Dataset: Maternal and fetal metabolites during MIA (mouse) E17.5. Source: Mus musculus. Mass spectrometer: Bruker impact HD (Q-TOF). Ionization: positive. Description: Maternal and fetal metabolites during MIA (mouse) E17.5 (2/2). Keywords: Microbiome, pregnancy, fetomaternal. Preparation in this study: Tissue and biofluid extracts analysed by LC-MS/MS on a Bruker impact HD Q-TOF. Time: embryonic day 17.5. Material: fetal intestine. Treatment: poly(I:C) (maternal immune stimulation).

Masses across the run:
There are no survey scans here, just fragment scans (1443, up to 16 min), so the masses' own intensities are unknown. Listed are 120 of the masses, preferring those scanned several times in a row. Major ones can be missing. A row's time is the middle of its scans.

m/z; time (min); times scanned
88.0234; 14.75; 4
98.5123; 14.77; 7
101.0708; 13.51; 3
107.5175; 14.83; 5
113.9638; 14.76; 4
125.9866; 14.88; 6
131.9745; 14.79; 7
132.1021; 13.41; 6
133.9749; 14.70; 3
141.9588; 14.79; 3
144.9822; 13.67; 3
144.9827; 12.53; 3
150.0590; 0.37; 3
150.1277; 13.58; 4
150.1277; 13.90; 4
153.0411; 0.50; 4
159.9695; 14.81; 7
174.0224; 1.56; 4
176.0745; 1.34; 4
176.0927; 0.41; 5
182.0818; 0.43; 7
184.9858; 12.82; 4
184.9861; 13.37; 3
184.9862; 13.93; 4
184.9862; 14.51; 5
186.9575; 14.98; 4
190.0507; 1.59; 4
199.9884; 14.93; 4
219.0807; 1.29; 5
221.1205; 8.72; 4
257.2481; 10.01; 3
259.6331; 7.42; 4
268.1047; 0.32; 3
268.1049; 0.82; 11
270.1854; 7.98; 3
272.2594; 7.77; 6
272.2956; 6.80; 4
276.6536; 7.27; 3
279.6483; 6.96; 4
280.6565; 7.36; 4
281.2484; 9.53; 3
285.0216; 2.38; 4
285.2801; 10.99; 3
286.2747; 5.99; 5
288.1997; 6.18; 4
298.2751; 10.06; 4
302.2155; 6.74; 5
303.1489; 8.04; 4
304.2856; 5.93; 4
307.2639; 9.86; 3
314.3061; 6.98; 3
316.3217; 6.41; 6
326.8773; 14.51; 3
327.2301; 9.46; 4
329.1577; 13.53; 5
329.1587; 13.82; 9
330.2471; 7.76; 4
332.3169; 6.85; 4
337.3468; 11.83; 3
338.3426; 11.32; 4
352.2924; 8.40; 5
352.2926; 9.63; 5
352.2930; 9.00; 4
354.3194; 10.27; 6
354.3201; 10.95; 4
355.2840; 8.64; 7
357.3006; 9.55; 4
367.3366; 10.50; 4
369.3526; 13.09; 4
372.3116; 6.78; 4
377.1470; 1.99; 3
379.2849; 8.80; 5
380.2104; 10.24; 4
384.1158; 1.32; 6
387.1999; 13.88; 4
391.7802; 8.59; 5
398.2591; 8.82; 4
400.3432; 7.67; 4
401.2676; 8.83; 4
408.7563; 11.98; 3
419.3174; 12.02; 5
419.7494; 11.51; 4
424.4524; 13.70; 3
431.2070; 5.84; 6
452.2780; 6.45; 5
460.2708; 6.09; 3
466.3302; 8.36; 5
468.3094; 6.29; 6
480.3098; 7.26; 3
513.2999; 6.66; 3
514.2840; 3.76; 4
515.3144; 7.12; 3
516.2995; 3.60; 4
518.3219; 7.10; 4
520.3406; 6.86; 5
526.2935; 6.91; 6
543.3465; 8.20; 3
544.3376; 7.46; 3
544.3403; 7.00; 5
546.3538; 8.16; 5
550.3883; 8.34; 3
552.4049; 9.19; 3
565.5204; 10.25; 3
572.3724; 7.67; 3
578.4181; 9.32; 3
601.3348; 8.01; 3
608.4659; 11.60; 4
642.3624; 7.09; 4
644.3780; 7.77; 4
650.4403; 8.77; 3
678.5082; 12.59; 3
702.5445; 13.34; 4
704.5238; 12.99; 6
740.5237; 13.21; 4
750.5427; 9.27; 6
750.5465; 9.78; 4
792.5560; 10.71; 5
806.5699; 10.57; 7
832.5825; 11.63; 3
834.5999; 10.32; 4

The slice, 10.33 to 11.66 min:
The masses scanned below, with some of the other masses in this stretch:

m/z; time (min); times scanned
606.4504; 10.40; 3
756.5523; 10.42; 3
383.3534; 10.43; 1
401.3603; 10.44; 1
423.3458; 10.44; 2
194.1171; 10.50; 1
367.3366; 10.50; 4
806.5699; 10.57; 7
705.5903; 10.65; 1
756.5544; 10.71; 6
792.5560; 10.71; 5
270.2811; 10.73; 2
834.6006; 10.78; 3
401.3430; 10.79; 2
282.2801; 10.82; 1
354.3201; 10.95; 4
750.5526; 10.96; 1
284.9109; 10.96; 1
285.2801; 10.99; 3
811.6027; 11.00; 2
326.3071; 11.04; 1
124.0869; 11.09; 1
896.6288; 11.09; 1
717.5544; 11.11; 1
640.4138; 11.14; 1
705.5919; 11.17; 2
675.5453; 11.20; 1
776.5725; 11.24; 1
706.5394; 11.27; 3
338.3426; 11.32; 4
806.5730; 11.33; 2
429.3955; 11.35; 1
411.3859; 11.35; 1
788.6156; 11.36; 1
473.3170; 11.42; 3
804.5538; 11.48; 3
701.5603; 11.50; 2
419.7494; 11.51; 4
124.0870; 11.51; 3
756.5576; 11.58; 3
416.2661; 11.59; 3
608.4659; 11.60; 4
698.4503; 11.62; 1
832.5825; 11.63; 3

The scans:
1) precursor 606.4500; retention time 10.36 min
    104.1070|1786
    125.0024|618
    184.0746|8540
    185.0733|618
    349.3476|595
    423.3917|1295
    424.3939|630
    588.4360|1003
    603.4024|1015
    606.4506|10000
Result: Fragments are those of a lysophosphatidylcholine. Mass fits LPC 24:1, C32H64NO7P, as [M+H]+.
Peak formulas, by exact mass:
- 606.4506 = C32H65NO7P+ precursor
- 349.3476 = C24H45O+
- 184.0746 = C5H15NO4P+
- 104.1070 = C5H14NO+

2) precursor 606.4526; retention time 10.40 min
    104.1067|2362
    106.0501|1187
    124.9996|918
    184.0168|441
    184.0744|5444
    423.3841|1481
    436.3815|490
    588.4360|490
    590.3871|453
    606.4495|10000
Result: Level 3: LPC 24:1 | C32H64NO7P | [M+H]+.
Peak formulas, by exact mass:
- 606.4495 = C32H65NO7P+ precursor
- 436.3815 = C27H50NO3+
- 423.3841 = C27H51O3+
- 184.0744 = C5H15NO4P+
- 184.0168 = C7H7NO3P+
- 124.9996 = C2H6O4P+
- 106.0501 = C3H8NO3+
- 104.1067 = C5H14NO+

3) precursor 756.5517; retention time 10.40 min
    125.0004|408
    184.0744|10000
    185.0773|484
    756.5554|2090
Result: Ion C42H79NO8P+, likely [M+H]+ of C42H78NO8P; structure open. Confidence 0.98. Class: Glycerophospholipids.
Peak formulas, by exact mass:
- 756.5554 = C42H79NO8P+ precursor
- 184.0744 = C5H15NO4P+
- 125.0004 = C2H6O4P+

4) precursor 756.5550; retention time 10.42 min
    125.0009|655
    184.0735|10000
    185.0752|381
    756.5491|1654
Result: PC 34:3, C42H78NO8P, [M+H]+; phosphatidylcholine by its class-specific fragments.
Peak formulas, by exact mass:
- 756.5491 = C42H79NO8P+ precursor
- 184.0735 = C5H15NO4P+
- 125.0009 = C2H6O4P+

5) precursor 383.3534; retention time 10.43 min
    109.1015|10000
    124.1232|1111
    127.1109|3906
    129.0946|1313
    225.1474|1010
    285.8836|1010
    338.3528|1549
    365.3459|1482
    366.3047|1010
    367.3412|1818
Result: Tentative composition C24H47O3+.

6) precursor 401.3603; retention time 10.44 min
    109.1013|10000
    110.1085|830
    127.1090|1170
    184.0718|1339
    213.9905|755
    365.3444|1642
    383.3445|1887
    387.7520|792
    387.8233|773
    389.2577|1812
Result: Small ions: 109.1013 C8H13+.

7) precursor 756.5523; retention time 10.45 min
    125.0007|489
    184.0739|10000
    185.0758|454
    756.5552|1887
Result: [M+H]+ of PC 34:3, C42H78NO8P (rule-based lipid annotation). Sum composition; the individual chains are not resolved.
Peak formulas, by exact mass:
- 756.5552 = C42H79NO8P+ precursor
- 184.0739 = C5H15NO4P+
- 125.0007 = C2H6O4P+

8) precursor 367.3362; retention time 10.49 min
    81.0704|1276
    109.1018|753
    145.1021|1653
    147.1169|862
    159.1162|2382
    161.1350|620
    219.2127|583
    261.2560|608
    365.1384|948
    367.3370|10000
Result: Tentative composition C27H43+.

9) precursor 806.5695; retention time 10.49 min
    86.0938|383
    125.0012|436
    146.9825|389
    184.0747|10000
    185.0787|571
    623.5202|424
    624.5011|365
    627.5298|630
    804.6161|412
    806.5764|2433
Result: Ion C46H81NO8P+, likely [M+H]+ of C46H80NO8P; structure open. Confidence 0.88. Class: Glycerophospholipids. A better scan would help confirm this.
Peak formulas, by exact mass:
- 806.5764 = C46H81NO8P+ precursor
- 184.0747 = C5H15NO4P+

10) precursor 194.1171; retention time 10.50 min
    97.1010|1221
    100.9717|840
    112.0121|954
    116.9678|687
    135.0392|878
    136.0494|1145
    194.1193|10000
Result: Tentative composition C11H16NO2+. A better scan would help confirm this.

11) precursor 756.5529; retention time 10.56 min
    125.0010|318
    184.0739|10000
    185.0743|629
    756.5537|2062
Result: Lipid: PC 34:3 (C42H78NO8P, [M+H]+).
Peak formulas, by exact mass:
- 756.5537 = C42H79NO8P+ precursor
- 184.0739 = C5H15NO4P+

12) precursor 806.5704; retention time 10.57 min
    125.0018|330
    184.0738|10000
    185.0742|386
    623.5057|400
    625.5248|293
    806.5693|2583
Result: [M+H]+ of PC 38:6, C46H80NO8P (rule-based lipid annotation).
Peak formulas, by exact mass:
- 806.5693 = C46H81NO8P+ precursor
- 184.0738 = C5H15NO4P+

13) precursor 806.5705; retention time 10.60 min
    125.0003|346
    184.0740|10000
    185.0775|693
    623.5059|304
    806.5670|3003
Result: Fragments are those of a phosphatidylcholine. Mass fits PC 38:6, C46H80NO8P, as [M+H]+.
Peak formulas, by exact mass:
- 806.5670 = C46H81NO8P+ precursor
- 184.0740 = C5H15NO4P+

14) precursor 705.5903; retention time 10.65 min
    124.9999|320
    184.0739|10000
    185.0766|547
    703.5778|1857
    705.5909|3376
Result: Level 3: SM 34:0;O2 | C39H81N2O6P | [M+H]+.
Peak formulas, by exact mass:
- 705.5909 = C39H82N2O6P+ precursor
- 184.0739 = C5H15NO4P+

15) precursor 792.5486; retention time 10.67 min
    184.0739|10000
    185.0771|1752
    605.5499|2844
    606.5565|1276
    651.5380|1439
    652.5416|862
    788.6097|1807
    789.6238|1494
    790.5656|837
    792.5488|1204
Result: [M+H]+ of PE 40:6, C45H78NO8P. Confidence 0.92.
Peak formulas, by exact mass:
- 792.5488 = C45H79NO8P+ precursor
- 651.5380 = C43H71O4+
- 605.5499 = C39H73O4+
- 184.0739 = C5H15NO4P+

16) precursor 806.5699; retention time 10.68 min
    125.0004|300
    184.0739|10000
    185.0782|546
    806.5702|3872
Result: Lipid: PC 38:6 (C46H80NO8P, [M+H]+).
Peak formulas, by exact mass:
- 806.5702 = C46H81NO8P+ precursor
- 184.0739 = C5H15NO4P+

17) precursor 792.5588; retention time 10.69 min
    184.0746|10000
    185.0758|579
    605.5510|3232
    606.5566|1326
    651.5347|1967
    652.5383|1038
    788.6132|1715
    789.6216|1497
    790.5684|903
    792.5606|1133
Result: Composition C45H79NO8P+; not identified further. Confidence 0.97. Class: Glycerophospholipids.
Peak formulas, by exact mass:
- 792.5606 = C45H79NO8P+ precursor
- 605.5510 = C39H73O4+
- 184.0746 = C5H15NO4P+

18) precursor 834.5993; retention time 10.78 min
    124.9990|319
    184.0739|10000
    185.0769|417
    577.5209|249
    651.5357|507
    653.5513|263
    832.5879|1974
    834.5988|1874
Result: PC 40:6, C48H84NO8P, [M+H]+; phosphatidylcholine by its class-specific fragments.
Peak formulas, by exact mass:
- 834.5988 = C48H85NO8P+ precursor
- 184.0739 = C5H15NO4P+

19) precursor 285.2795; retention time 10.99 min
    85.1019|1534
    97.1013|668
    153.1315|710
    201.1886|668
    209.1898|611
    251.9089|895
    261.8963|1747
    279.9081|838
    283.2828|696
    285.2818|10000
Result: Small ions: 97.1013 C7H13+, 85.1019 C6H13+.

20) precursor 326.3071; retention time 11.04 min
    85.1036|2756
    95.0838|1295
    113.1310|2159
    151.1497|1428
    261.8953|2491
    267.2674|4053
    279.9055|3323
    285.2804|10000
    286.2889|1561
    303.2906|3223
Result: Tentative composition C20H40NO2+. A better scan would help confirm this.

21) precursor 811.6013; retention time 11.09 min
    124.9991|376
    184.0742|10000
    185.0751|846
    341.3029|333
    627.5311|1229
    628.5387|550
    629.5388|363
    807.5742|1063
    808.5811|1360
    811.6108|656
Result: Probably PC 38:4, C46H84NO8P, as [M+H]+. The selected precursor is its M+1 isotope peak. Confidence 0.84.

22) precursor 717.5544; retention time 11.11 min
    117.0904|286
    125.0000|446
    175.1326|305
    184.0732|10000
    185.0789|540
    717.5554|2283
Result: Tentative composition C39H78N2O7P+.
Peak formulas, by exact mass:
- 717.5554 = C39H78N2O7P+ precursor
- 184.0732 = C5H15NO4P+
- 125.0000 = C2H6O4P+

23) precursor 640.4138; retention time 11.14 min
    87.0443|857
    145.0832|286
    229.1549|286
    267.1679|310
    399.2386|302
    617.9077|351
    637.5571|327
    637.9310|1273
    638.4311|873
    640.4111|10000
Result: Small ions: 87.0443 C4H7O2+.

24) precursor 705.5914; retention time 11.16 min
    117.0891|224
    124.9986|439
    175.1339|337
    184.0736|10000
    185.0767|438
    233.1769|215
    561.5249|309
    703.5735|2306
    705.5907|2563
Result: Lipid: SM 34:0;O2 (C39H81N2O6P, [M+H]+).
Peak formulas, by exact mass:
- 705.5907 = C39H82N2O6P+ precursor
- 184.0736 = C5H15NO4P+
- 124.9986 = C4HN2O3+

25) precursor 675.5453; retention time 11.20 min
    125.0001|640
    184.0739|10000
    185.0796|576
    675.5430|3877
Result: Fragments are those of a sphingomyelin. Mass fits SM 32:1;O2, C37H75N2O6P, as [M+H]+.
Peak formulas, by exact mass:
- 675.5430 = C37H76N2O6P+ precursor
- 184.0739 = C5H15NO4P+
- 125.0001 = C2H6O4P+

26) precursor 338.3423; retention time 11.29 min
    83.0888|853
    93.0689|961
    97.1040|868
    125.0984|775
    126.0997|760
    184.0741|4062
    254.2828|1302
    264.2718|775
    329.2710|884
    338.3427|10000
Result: No confident match or formula.

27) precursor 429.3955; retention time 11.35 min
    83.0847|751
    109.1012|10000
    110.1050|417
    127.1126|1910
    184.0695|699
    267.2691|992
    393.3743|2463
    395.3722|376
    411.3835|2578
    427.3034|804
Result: Tentative composition C26H53O4+. A better scan would help confirm this. Confidence 0.79.
Peak formulas, by exact mass:
- 411.3835 = C26H51O3+
- 393.3743 = C26H49O2+
- 267.2691 = C18H35O+
- 127.1126 = C8H15O+
- 109.1012 = C8H13+

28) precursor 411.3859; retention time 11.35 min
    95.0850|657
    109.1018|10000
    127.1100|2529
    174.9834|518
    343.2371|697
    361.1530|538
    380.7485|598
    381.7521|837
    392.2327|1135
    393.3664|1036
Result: Tentative composition C26H51O3+. A better scan would help confirm this. Confidence 0.86.
Possible structures for C26H50O3 [M+H]+ (probability):
- 4-(oxolan-2-yl)butan-2-yl octadecanoate, CCCCCCCCCCCCCCCCCC(=O)OC(C)CCC1CCCO1, p=0.21
- 6-(oxiran-2-yl)hexyl octadecanoate, CCCCCCCCCCCCCCCCCC(=O)OCCCCCCC1CO1, p=0.03
- not listed, p=0.76
Peak formulas, by exact mass:
- 109.1018 = C8H13+
- 95.0850 = C7H11+

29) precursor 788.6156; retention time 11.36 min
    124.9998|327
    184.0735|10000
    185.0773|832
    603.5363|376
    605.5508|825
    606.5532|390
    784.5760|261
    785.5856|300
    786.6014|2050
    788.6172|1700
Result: [M+H]+ of PC 36:1, C44H86NO8P (rule-based lipid annotation).
Peak formulas, by exact mass:
- 788.6172 = C44H87NO8P+ precursor
- 605.5508 = C39H73O4+
- 184.0735 = C5H15NO4P+

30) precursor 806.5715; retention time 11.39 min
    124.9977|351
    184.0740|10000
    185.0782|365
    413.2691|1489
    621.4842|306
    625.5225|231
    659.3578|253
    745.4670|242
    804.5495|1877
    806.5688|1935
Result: Fragments are those of a phosphatidylcholine. Mass fits PC 38:6, C46H80NO8P, as [M+H]+.
Peak formulas, by exact mass:
- 806.5688 = C46H81NO8P+ precursor
- 184.0740 = C5H15NO4P+

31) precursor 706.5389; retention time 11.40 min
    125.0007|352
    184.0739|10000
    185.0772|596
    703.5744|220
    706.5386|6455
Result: phosphatidylcholine; PC 30:0; C38H76NO8P; [M+H]+. Only the total of carbons and double bonds is known.
Peak formulas, by exact mass:
- 706.5386 = C38H77NO8P+ precursor
- 184.0739 = C5H15NO4P+

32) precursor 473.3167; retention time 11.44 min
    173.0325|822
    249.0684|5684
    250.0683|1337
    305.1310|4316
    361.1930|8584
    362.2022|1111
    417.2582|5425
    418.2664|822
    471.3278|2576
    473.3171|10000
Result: Ion C29H46O3P+, likely [M+H]+ of C29H45O3P; structure open. Confidence 0.89. Class: Benzene and substituted derivatives.
Possible structures for C29H45O3P [M+H]+ (probability):
- CC(C)(C)c1ccc(OP(C)(=O)Oc2ccc(C(C)(C)C)cc2C(C)(C)C)c(C(C)(C)C)c1, p=0.25
- bis(2,4-ditert-butylphenyl) methyl phosphite, COP(Oc1ccc(C(C)(C)C)cc1C(C)(C)C)Oc1ccc(C(C)(C)C)cc1C(C)(C)C, p=0.14
- Cc1cc(C(C)(C)C)c(OP(O)Oc2ccc(C(C)(C)C)cc2C(C)(C)C)c(C(C)(C)C)c1, p=0.11
- not listed, p=0.50
Peak formulas, by exact mass:
- 473.3171 = C29H46O3P+ precursor
- 417.2582 = C25H38O3P+
- 362.2022 = C21H31O3P+•
- 361.1930 = C21H30O3P+
- 305.1310 = C17H22O3P+
- 249.0684 = C13H14O3P+

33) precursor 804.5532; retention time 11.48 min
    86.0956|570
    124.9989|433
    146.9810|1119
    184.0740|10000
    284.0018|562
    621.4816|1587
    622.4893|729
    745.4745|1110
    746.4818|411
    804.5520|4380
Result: [M+H]+ of PC 38:7, C46H78NO8P. Confidence 0.91.
Peak formulas, by exact mass:
- 804.5520 = C46H79NO8P+ precursor
- 184.0740 = C5H15NO4P+

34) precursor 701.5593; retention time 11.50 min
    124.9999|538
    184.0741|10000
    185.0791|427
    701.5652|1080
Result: Ion C39H78N2O6P+, likely [M+H]+ of C39H77N2O6P; structure open. Confidence 1.00. Class: Sphingolipids.
Peak formulas, by exact mass:
- 701.5652 = C39H78N2O6P+ precursor
- 184.0741 = C5H15NO4P+
- 124.9999 = C2H6O4P+

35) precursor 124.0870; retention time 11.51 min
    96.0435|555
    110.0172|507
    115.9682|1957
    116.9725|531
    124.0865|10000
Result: Tentative composition C6H10N3+.

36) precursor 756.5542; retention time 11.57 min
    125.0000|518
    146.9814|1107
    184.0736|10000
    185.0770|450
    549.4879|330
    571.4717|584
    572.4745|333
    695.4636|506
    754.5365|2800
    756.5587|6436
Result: Ion C42H79NO8P+, likely [M+H]+ of C42H78NO8P; structure open. Confidence 0.87. Class: Glycerophospholipids.
Peak formulas, by exact mass:
- 756.5587 = C42H79NO8P+ precursor
- 571.4717 = C37H63O4+
- 184.0736 = C5H15NO4P+
- 125.0000 = C2H6O4P+

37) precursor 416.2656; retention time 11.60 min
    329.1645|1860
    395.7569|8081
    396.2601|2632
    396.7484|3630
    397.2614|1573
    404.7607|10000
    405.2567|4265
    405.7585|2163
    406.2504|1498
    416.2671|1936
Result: Precursor loses HF to 396.2601.

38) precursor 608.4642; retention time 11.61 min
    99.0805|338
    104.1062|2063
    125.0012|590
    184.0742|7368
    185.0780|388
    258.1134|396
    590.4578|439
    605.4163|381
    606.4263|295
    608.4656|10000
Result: Lipid: LPC 24:0 (C32H66NO7P, [M+H]+).
Peak formulas, by exact mass:
- 608.4656 = C32H67NO7P+ precursor
- 590.4578 = C32H65NO6P+
- 184.0742 = C5H15NO4P+
- 99.0805 = C6H11O+

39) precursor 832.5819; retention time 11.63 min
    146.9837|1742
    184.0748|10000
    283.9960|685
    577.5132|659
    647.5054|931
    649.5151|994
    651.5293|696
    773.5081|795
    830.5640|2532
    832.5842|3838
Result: Tentative composition C46H84NNaO8P+. A better scan would help confirm this.

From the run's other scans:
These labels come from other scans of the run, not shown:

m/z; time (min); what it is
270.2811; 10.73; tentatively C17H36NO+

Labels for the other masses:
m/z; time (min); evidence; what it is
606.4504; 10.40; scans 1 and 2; LPC 24:1, C32H64NO7P [M+H]+
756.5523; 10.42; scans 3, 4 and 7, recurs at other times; PC 34:3, C42H78NO8P [M+H]+ (perhaps background, or a peak's tail)
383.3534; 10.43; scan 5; tentatively C24H47O3+
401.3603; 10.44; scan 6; unlabelled
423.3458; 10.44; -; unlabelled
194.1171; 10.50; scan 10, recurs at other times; tentatively C11H16NO2+ (perhaps background, or a peak's tail)
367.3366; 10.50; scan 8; tentatively C27H43+
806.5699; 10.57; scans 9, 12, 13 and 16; PC 38:6, C46H80NO8P [M+H]+
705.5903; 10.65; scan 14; SM 34:0;O2, C39H81N2O6P [M+H]+
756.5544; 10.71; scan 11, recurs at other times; PC 34:3, C42H78NO8P [M+H]+ (perhaps background, or a peak's tail)
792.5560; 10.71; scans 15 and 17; PE 40:6, C45H78NO8P [M+H]+
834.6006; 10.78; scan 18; PC 40:6, C48H84NO8P [M+H]+
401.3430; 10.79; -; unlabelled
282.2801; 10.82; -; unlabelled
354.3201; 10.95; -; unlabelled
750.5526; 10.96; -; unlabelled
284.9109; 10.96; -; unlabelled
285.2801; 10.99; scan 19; unlabelled
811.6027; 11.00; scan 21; perhaps an isotope peak of C46H85NO8P+
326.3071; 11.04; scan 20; tentatively C20H40NO2+
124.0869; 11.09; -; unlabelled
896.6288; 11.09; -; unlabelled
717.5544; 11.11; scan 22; tentatively C39H78N2O7P+
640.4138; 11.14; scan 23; unlabelled
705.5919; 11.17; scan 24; SM 34:0;O2, C39H81N2O6P [M+H]+
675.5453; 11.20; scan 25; SM 32:1;O2, C37H75N2O6P [M+H]+
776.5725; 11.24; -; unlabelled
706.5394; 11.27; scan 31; PC 30:0, C38H76NO8P [M+H]+
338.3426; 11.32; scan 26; unlabelled
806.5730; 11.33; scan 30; PC 38:6, C46H80NO8P [M+H]+
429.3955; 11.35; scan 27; tentatively C26H53O4+
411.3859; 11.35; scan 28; tentatively C26H51O3+
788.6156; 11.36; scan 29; PC 36:1, C44H86NO8P [M+H]+
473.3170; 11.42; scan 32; probably C29H45O3P [M+H]+
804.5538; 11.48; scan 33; PC 38:7, C46H78NO8P [M+H]+
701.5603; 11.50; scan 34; probably C39H77N2O6P [M+H]+
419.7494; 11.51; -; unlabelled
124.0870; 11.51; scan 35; tentatively C6H10N3+
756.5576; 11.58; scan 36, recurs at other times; probably C42H78NO8P [M+H]+ (perhaps background, or a peak's tail)
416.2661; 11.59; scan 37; unlabelled
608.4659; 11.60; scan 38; LPC 24:0, C32H66NO7P [M+H]+
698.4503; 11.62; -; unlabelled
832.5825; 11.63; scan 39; tentatively C46H84NNaO8P+